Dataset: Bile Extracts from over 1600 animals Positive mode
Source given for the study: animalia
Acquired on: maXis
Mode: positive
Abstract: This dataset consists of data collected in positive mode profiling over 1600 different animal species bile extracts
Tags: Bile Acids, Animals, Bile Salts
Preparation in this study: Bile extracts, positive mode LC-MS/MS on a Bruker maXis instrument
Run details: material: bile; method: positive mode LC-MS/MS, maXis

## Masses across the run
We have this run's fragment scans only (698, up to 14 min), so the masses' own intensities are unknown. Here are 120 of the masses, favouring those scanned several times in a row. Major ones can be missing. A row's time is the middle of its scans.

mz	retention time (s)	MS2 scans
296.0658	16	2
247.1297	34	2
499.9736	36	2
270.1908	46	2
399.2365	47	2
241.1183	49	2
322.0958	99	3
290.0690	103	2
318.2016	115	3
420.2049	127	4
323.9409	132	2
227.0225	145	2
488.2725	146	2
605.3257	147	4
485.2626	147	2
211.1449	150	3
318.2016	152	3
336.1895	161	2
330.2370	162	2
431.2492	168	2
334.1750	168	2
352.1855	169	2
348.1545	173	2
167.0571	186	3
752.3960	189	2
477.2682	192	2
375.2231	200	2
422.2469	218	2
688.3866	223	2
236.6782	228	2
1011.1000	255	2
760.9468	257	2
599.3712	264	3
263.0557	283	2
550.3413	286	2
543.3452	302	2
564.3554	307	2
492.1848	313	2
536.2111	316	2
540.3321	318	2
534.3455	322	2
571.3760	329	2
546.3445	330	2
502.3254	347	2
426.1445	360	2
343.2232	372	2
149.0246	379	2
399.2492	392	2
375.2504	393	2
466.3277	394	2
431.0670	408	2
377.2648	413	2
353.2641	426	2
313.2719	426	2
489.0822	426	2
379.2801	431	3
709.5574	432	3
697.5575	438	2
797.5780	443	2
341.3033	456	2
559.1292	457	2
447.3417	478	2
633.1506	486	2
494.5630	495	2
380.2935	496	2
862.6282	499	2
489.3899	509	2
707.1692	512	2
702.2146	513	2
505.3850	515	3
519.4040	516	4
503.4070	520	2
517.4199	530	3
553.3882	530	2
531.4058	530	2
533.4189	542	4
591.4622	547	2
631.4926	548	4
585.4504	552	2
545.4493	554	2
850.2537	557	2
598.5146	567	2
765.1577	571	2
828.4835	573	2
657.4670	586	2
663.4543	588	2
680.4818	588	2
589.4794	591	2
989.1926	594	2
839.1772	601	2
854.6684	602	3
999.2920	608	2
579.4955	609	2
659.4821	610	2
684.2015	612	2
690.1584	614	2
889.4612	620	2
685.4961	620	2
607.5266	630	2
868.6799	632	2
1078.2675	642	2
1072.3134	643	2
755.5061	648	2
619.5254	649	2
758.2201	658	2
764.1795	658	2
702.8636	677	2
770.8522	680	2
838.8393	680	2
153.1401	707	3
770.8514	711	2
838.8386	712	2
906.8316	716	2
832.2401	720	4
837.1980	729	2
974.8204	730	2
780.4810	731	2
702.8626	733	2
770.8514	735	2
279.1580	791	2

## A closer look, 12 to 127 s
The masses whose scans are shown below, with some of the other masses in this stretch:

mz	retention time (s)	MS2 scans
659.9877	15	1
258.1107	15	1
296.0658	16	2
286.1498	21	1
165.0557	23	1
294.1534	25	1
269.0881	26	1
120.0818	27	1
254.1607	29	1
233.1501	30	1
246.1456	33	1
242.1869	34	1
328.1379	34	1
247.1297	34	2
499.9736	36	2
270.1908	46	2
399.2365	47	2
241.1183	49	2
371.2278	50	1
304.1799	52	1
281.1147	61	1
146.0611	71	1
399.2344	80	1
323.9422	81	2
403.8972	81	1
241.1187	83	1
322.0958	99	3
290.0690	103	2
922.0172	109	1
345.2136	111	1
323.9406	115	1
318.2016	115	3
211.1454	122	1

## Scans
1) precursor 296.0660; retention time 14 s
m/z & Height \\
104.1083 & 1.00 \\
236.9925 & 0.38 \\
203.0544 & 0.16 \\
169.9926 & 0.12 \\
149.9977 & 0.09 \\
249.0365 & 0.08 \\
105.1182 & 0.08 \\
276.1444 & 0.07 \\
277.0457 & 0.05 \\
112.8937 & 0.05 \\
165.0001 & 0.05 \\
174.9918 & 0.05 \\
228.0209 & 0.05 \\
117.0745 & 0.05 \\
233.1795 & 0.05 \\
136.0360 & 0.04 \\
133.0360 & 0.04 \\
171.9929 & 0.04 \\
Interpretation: [M+K]+ of C8H20NO6P, probably Glycero-3-phosphocholine, C[N+](C)(C)CCOP(=O)([O-])OCC(O)CO. This scan alone may not settle the call.
Annotated peaks: 104.1083 C5H14NO+ choline; 174.9918 C4H9KO3P+; 236.9925 C5H11KO6P+ (*CCOP(=O)([O-])OCC(O)CO)
Structure candidates for C8H20NO6P [M+K]+, most likely first: 0.80 Glycero-3-phosphocholine, C[N+](C)(C)CCOP(=O)([O-])OCC(O)CO; 0.20 not listed

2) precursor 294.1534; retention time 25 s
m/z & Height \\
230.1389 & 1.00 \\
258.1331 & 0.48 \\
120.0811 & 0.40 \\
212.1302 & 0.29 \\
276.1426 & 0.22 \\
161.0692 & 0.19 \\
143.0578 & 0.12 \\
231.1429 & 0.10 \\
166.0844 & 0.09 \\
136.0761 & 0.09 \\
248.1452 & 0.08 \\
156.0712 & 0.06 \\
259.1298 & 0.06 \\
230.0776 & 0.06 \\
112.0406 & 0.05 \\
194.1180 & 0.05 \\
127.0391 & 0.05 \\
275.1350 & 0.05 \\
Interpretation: Tentatively CC(C)CC(NC(C=O)C(O)C(O)C(O)CO)C(=O)O or a related isomer (C12H23NO7, [M+H]+). Class: Carboxylic acids and derivatives.
Annotated peaks: 112.0406 C5H6NO2+; 120.0811 C8H10N+; 127.0391 C6H7O3+; 136.0761 C8H10NO+; 166.0844 C9H12NO2+; 194.1180 C11H16NO2+; 230.1389 C11H20NO4+ loss of CH2O2 + H2O; 258.1331 C12H20NO5+ loss of 2 H2O; 276.1426 C12H22NO6+ loss of H2O
Structure candidates for C12H23NO7 [M+H]+, most likely first: 0.43 CC(C)CC(NC(C=O)C(O)C(O)C(O)CO)C(=O)O; 0.04 CC(C)CC(NCC(=O)C(O)C(O)C(O)CO)C(=O)O; 0.03 CC(C)(C)C(N)C(=O)OCC(=O)C(O)C(O)C(O)CO; 0.50 not listed

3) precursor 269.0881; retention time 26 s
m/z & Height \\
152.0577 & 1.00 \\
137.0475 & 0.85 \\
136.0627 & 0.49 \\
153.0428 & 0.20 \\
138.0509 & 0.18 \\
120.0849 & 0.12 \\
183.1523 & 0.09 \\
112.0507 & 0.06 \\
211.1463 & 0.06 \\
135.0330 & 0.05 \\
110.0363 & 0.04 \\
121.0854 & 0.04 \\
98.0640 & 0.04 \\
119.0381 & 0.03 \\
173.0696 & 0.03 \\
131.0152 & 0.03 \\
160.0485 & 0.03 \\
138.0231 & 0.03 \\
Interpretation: [M+H]+ of C10H12N4O5, probably Inosine, O=c1nc[nH]c2c1ncn2C1OC(CO)C(O)C1O. Class: Purine nucleosides.
Annotated peaks: 112.0507 C4H6N3O+
Structure candidates for C10H12N4O5 [M+H]+, most likely first: 0.75 Inosine, O=c1nc[nH]c2c1ncn2C1OC(CO)C(O)C1O; 0.04 Allopurinol riboside, OCC1OC(n2ncc3c(O)ncnc32)C(O)C1O; 0.21 not listed

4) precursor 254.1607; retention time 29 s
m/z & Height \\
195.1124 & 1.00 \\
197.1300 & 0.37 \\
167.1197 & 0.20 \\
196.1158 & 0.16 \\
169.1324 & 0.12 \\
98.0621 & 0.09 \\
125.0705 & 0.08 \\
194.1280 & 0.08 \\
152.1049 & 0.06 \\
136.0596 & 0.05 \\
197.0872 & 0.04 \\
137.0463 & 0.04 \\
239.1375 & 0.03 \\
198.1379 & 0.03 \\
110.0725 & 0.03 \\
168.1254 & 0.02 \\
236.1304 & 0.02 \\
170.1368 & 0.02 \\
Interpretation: Tentatively Verpacamide A, NC(N)=NCCCC1NC(=O)C2CCCN2C1=O or a related isomer (C11H19N5O2, [M+H]+).
Annotated peaks: 125.0705 C6H9N2O+; 169.1324 C9H17N2O+ loss of C2H3N3O; 194.1280 C10H16N3O+ loss of CH4N2O; 195.1124 C10H15N2O2+ loss of CH5N3; 197.1300 C10H17N2O2+ loss of CH3N3

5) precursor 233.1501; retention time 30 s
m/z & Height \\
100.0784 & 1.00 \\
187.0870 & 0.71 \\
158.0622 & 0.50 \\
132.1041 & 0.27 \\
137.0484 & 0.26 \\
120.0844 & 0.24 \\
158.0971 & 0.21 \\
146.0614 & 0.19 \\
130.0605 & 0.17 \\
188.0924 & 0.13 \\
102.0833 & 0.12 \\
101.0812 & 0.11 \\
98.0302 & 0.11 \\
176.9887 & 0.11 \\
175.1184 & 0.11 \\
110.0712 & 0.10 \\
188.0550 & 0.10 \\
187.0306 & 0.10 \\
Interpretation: Tentative composition C10H21N2O4+. Another ion of the same compound would help confirm this. Much of the strong signal is not assigned to this ion.

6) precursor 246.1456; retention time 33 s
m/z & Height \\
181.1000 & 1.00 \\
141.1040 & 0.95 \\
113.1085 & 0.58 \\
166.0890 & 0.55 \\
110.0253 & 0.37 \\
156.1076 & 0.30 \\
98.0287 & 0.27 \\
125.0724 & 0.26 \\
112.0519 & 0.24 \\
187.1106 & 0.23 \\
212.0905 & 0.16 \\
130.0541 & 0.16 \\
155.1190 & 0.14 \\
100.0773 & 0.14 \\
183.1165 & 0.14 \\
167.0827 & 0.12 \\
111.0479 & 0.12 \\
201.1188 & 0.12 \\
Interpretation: Small ions: 155.1190 C8H15N2O+, 113.1085 C6H13N2+.

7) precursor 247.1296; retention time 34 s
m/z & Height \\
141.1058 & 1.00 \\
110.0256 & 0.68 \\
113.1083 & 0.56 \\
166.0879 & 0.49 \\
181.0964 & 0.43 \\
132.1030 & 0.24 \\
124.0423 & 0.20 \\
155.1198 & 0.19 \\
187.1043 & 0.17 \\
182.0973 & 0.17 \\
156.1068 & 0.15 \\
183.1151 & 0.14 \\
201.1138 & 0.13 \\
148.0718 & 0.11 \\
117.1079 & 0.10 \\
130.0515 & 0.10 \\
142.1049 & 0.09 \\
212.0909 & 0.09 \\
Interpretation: Tentative composition C10H19N2O5+. This scan alone may not settle the call. Much of the strong signal is not assigned to this ion.

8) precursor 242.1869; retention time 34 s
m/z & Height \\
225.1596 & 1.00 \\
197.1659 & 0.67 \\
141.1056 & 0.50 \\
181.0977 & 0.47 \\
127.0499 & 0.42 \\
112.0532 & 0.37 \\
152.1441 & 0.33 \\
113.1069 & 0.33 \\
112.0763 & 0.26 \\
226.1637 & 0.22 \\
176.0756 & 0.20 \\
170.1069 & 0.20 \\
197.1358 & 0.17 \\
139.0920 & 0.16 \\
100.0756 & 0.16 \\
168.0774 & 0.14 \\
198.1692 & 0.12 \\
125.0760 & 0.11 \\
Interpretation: Tentative composition C12H24N3O2+. This scan alone may not settle the call.
Annotated peaks: 100.0756 C5H10NO+; 112.0763 C6H10NO+; 113.1069 C6H13N2+; 127.0499 C5H7N2O2+; 152.1441 C10H18N+ loss of C2H6N2O2; 197.1659 C11H21N2O+ loss of CH3NO; 225.1596 C12H21N2O2+ loss of NH3
Structure candidates for C12H23N3O2 [M+H]+, most likely first: 0.16 3-(4-aminobutyl)-6-(2-methylpropyl)piperazine-2,5-dione, CC(C)CC1NC(=O)C(CCCCN)NC1=O; 0.03 3-(4-aminobutyl)-6-[(2S)-butan-2-yl]piperazine-2,5-dione, CCC(C)C1NC(=O)C(CCCCN)NC1=O (in silico); 0.81 not listed

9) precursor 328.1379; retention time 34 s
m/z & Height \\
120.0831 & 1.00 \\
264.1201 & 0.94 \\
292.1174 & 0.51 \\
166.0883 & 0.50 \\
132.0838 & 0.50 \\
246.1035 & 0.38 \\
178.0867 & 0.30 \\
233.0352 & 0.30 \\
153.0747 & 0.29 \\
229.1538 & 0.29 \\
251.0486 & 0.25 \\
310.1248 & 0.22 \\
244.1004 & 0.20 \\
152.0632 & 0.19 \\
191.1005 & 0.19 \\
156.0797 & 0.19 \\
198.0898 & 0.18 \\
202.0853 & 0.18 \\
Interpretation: Tentative composition C15H22NO7+.

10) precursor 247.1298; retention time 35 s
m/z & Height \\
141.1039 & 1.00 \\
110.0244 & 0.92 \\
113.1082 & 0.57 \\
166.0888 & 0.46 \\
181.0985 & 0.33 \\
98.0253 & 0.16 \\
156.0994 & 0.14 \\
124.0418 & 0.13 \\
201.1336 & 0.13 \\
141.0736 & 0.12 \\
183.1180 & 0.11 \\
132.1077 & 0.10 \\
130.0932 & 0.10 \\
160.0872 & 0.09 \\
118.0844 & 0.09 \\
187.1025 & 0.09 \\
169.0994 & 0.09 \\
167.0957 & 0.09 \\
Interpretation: Tentative composition C10H19N2O5+. This scan alone may not settle the call. Much of the strong signal is not assigned to this ion.

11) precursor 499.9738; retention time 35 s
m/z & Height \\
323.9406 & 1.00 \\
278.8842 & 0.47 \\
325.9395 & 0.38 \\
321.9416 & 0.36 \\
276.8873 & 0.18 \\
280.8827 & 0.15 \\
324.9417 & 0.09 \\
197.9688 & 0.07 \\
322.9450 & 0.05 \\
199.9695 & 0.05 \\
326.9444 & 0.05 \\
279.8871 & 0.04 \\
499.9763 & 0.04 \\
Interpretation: Reads as inorganic or metal-containing ion.

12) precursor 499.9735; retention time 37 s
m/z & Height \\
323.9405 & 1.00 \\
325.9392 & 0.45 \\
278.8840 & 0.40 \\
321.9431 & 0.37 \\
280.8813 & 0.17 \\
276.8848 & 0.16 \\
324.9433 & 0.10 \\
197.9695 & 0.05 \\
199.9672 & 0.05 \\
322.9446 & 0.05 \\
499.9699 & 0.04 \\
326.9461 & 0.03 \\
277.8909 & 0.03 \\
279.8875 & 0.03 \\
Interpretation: Reads as inorganic or metal-containing ion.

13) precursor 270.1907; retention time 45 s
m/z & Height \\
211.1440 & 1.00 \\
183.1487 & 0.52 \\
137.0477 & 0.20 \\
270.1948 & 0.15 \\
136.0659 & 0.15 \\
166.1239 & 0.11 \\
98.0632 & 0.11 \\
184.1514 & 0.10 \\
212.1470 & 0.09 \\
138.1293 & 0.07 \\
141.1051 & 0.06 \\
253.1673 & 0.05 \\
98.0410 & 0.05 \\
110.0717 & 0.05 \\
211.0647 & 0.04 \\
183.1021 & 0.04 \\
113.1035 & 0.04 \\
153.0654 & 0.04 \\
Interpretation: Ion C12H24N5O2+, likely [M+H]+ of C12H23N5O2; structure open. Class: Carboxylic acids and derivatives.
Annotated peaks: 110.0717 C5H8N3+; 166.1239 C10H16NO+; 183.1487 C10H19N2O+ loss of C2H5N3O; 211.1440 C11H19N2O2+ loss of CH5N3; 253.1673 C12H21N4O2+ loss of NH3; 270.1948 C12H24N5O2+ precursor
Structure candidates for C12H23N5O2 [M+H]+, most likely first: 0.45 cyclo(L-Leu-Arg), CC(C)CC1NC(=O)C(CCCNC(=N)N)NC1=O; 0.08 CCC(C)C1NC(=O)C(CCCNC(=N)N)NC1=O (in silico); 0.47 not listed

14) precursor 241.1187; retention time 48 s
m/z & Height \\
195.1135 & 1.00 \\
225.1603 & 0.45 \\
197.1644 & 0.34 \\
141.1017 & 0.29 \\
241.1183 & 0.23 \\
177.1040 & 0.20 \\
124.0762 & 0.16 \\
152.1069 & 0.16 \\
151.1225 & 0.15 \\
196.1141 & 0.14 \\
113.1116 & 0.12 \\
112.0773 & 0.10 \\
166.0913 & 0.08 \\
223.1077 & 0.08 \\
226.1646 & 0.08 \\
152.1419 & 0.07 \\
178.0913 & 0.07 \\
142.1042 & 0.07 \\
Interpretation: Mass differences fit CH2O2 to 195.1135, CH2O2 + H2O to 177.1040, C5H7NO3 to 112.0773.

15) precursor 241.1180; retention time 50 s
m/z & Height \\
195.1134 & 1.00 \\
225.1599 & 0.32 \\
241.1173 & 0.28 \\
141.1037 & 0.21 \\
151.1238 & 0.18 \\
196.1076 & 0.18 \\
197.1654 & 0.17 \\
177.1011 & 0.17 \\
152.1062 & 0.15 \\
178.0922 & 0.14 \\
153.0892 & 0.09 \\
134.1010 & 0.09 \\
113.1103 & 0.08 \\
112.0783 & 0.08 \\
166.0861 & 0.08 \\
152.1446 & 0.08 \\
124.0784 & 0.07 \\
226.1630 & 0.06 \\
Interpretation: Mass differences fit CH2O2 to 195.1134, CH2O2 + H2O to 177.1011. Small ions: 151.1238 C9H15N2+.

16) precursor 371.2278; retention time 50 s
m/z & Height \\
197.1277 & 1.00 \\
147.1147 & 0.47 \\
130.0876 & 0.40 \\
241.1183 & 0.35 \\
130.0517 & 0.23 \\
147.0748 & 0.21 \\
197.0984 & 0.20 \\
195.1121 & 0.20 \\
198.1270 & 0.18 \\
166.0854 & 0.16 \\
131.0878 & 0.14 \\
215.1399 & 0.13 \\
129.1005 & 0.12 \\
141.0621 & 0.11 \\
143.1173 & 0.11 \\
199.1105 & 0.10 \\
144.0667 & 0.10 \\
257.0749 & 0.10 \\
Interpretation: Ion C17H31N4O5+, likely [M+H]+ of C17H30N4O5; structure open. This scan alone may not settle the call.
Annotated peaks: 129.1005 C6H13N2O+; 130.0876 C6H12NO2+; 143.1173 C7H15N2O+; 144.0667 C6H10NO3+; 147.0748 C5H11N2O3+; 166.0854 C9H12NO2+; 195.1121 C10H15N2O2+; 197.1277 C10H17N2O2+; 198.1270 C14H16N+; 199.1105 C14H15O+; 215.1399 C10H19N2O3+; 241.1183 C11H17N2O4+
Structure candidates for C17H30N4O5 [M+H]+, most likely first: 0.22 Pyroglutamylisoleucyllysine, CCC(C)C(NC(=O)C1CCC(=O)N1)C(=O)NC(CCCCN)C(=O)O; 0.17 PyroGlu-Leu-Lys, CC(C)CC(NC(=O)C1CCC(=O)N1)C(=O)NC(CCCCN)C(=O)O; 0.61 not listed

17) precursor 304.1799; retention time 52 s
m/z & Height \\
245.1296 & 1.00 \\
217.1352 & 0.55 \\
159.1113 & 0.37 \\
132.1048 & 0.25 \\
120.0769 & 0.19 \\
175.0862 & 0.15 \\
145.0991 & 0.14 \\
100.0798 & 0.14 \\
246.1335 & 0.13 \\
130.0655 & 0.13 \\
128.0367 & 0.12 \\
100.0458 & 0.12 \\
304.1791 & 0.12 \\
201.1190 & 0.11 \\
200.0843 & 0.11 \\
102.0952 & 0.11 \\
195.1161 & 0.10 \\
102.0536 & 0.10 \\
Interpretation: Small ions: 130.0655 C9H8N+, 102.0536 C4H8NO2+.

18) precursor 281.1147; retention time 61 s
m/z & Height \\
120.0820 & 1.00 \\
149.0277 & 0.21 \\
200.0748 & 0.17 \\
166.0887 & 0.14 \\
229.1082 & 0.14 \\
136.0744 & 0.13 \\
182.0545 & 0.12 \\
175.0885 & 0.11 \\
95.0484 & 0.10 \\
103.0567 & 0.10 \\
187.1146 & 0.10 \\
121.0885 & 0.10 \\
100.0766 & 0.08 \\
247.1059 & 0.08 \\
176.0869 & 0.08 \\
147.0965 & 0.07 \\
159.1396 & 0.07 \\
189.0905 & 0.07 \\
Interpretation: Tentatively Asp-Phe, NC(CC(=O)O)C(=O)NC(Cc1ccccc1)C(=O)O or a related isomer (C13H16N2O5, [M+H]+). Class: Carboxylic acids and derivatives.
Annotated peaks: 95.0484 C6H7O+; 100.0766 C5H10NO+; 120.0820 C8H10N+; 136.0744 C8H10NO+; 189.0905 C12H13O2+ loss of CH4N2O3

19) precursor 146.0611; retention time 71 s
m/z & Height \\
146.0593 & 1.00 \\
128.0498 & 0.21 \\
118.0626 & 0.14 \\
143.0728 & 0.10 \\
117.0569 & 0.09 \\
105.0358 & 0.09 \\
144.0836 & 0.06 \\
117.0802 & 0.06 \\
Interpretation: Tentative composition C9H8NO+. This scan alone may not settle the call.

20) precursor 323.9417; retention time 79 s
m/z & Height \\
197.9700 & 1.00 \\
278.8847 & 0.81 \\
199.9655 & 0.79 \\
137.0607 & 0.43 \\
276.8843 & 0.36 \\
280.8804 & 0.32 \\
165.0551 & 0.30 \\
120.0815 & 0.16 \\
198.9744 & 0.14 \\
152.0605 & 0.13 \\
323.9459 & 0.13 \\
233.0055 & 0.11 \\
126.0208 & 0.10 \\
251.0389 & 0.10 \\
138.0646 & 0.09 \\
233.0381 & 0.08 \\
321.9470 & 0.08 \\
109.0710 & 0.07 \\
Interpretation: Reads as inorganic or metal-containing ion. This scan alone may not settle the call.

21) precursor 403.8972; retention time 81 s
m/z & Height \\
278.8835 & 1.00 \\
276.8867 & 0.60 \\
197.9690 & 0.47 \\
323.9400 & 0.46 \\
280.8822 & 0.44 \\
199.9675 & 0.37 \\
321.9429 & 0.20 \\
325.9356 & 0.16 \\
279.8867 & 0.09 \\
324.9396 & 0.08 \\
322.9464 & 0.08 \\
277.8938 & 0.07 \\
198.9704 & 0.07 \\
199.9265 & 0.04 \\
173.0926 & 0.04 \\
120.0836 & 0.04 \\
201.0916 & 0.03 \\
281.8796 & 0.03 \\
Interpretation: Reads as inorganic or metal-containing ion.

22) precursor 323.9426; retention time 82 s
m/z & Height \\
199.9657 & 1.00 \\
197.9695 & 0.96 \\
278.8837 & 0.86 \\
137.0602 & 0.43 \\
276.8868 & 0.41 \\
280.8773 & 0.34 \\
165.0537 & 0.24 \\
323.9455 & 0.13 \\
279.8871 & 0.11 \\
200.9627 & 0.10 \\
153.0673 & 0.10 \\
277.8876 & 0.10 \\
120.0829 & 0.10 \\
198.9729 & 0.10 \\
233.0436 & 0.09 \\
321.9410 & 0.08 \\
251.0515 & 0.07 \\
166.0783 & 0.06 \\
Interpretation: Reads as inorganic or metal-containing ion.

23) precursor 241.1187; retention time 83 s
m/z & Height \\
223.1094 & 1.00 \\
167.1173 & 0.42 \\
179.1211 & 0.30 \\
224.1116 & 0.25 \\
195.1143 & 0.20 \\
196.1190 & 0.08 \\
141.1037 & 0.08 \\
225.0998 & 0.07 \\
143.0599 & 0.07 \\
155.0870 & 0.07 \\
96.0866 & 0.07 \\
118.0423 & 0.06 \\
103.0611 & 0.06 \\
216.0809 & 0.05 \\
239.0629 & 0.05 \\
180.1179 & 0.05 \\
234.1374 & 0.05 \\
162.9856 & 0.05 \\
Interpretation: Mass differences fit H2O to 223.1094, CH2O2 to 195.1143, C2H2O3 to 167.1173.

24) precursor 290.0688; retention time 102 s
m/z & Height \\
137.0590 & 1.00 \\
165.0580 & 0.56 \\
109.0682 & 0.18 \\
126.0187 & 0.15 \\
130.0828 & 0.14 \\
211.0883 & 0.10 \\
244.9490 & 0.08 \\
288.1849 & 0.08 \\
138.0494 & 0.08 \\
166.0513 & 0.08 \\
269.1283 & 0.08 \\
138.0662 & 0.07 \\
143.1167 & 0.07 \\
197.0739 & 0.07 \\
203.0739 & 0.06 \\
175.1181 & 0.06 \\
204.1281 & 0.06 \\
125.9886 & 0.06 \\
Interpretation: Tentative composition C11H16NO6S+.
Annotated peaks: 126.0187 C5H4NO3+; 137.0590 C8H9O2+; 165.0580 C6H13O3S+; 203.0739 C9H15O3S+ loss of C2HNO3

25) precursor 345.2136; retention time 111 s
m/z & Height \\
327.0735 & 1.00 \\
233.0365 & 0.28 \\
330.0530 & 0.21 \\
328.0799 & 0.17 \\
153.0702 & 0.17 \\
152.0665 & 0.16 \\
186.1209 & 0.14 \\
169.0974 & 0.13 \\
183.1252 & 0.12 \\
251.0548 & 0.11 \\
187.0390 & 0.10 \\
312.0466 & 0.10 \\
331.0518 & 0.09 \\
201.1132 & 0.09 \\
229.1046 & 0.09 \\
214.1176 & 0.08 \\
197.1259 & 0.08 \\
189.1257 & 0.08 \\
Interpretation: Unassigned.

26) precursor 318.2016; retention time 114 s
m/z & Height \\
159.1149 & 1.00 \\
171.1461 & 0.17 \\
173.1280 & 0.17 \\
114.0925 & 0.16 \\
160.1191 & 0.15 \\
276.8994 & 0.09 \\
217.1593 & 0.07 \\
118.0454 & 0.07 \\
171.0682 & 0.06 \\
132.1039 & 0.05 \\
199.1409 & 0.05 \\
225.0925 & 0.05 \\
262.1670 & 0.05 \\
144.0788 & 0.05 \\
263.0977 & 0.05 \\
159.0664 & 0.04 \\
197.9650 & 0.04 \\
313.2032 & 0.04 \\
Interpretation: Ion C14H28N3O5+, likely [M+H]+ of C14H27N3O5; structure open. Much of the strong signal is not assigned to this ion.

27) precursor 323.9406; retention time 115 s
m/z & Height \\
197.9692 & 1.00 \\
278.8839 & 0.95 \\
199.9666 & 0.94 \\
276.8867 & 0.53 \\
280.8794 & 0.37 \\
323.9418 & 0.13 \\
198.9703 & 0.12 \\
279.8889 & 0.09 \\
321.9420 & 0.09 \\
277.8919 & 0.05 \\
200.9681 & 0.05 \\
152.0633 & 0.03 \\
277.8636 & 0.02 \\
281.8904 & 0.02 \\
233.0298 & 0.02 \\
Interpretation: Reads as inorganic or metal-containing ion.

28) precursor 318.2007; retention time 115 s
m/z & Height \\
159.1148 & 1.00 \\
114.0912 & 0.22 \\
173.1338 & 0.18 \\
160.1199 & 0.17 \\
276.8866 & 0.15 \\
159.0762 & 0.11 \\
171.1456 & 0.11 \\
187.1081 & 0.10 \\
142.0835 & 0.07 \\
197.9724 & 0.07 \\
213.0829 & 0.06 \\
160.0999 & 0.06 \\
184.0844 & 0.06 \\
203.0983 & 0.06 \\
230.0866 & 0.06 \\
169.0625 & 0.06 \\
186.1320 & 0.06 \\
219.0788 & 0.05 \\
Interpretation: Tentative composition C14H28N3O5+. This scan alone may not settle the call. Much of the strong signal is not assigned to this ion.

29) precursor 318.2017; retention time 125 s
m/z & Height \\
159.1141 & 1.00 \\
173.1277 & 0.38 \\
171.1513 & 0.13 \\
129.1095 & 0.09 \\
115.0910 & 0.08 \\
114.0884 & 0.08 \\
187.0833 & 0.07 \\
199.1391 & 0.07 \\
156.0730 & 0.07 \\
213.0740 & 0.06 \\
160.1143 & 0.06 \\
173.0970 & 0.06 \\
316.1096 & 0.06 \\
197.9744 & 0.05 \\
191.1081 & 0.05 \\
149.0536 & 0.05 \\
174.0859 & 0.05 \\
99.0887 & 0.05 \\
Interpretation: Ion C14H28N3O5+, likely [M+H]+ of C14H27N3O5; structure open. This scan alone may not settle the call.
Annotated peaks: 159.1141 C7H15N2O2+; 173.0970 C12H13O+; 173.1277 C8H17N2O2+; 174.0859 C6H12N3O3+; 191.1081 C12H15O2+

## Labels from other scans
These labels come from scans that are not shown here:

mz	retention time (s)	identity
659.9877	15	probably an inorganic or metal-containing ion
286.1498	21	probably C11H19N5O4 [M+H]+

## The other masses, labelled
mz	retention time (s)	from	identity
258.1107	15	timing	probably [M+H]+ of the molecule that gives 296.0658 (likely Glycero-3-phosphocholine)
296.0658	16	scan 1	likely Glycero-3-phosphocholine, C8H20NO6P [M+K]+
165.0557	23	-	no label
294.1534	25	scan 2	tentatively CC(C)CC(NC(C=O)C(O)C(O)C(O)CO)C(=O)O or an isomer, C12H23NO7 [M+H]+
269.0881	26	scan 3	likely Inosine, C10H12N4O5 [M+H]+
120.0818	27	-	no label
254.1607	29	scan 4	tentatively Verpacamide A or an isomer, C11H19N5O2 [M+H]+
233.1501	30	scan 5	tentatively C10H21N2O4+ (the spectrum may be mixed)
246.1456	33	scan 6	no label
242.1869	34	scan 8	tentatively C12H24N3O2+
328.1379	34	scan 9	tentatively C15H22NO7+
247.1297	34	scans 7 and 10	tentatively C10H19N2O5+ (the spectrum may be mixed)
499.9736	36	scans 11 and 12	probably an inorganic or metal-containing ion
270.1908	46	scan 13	probably C12H23N5O2 [M+H]+
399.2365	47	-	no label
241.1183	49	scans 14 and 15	no label
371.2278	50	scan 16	probably C17H30N4O5 [M+H]+
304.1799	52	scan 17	no label
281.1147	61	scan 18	tentatively Asp-Phe or an isomer, C13H16N2O5 [M+H]+
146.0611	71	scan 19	tentatively C9H8NO+
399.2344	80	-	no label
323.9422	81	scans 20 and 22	probably an inorganic or metal-containing ion
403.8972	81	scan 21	probably an inorganic or metal-containing ion
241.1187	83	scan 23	no label
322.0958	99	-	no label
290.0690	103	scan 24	tentatively C11H16NO6S+
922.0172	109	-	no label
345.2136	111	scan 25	no label
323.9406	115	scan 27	probably an inorganic or metal-containing ion
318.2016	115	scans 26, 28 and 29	probably C14H27N3O5 [M+H]+ (the spectrum may be mixed)
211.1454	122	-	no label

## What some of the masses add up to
- At 16 s, 2 masses probably come from one molecule, likely Glycero-3-phosphocholine (C8H20NO6P): 296.0658 [M+K]+ and 258.1107 [M+H]+.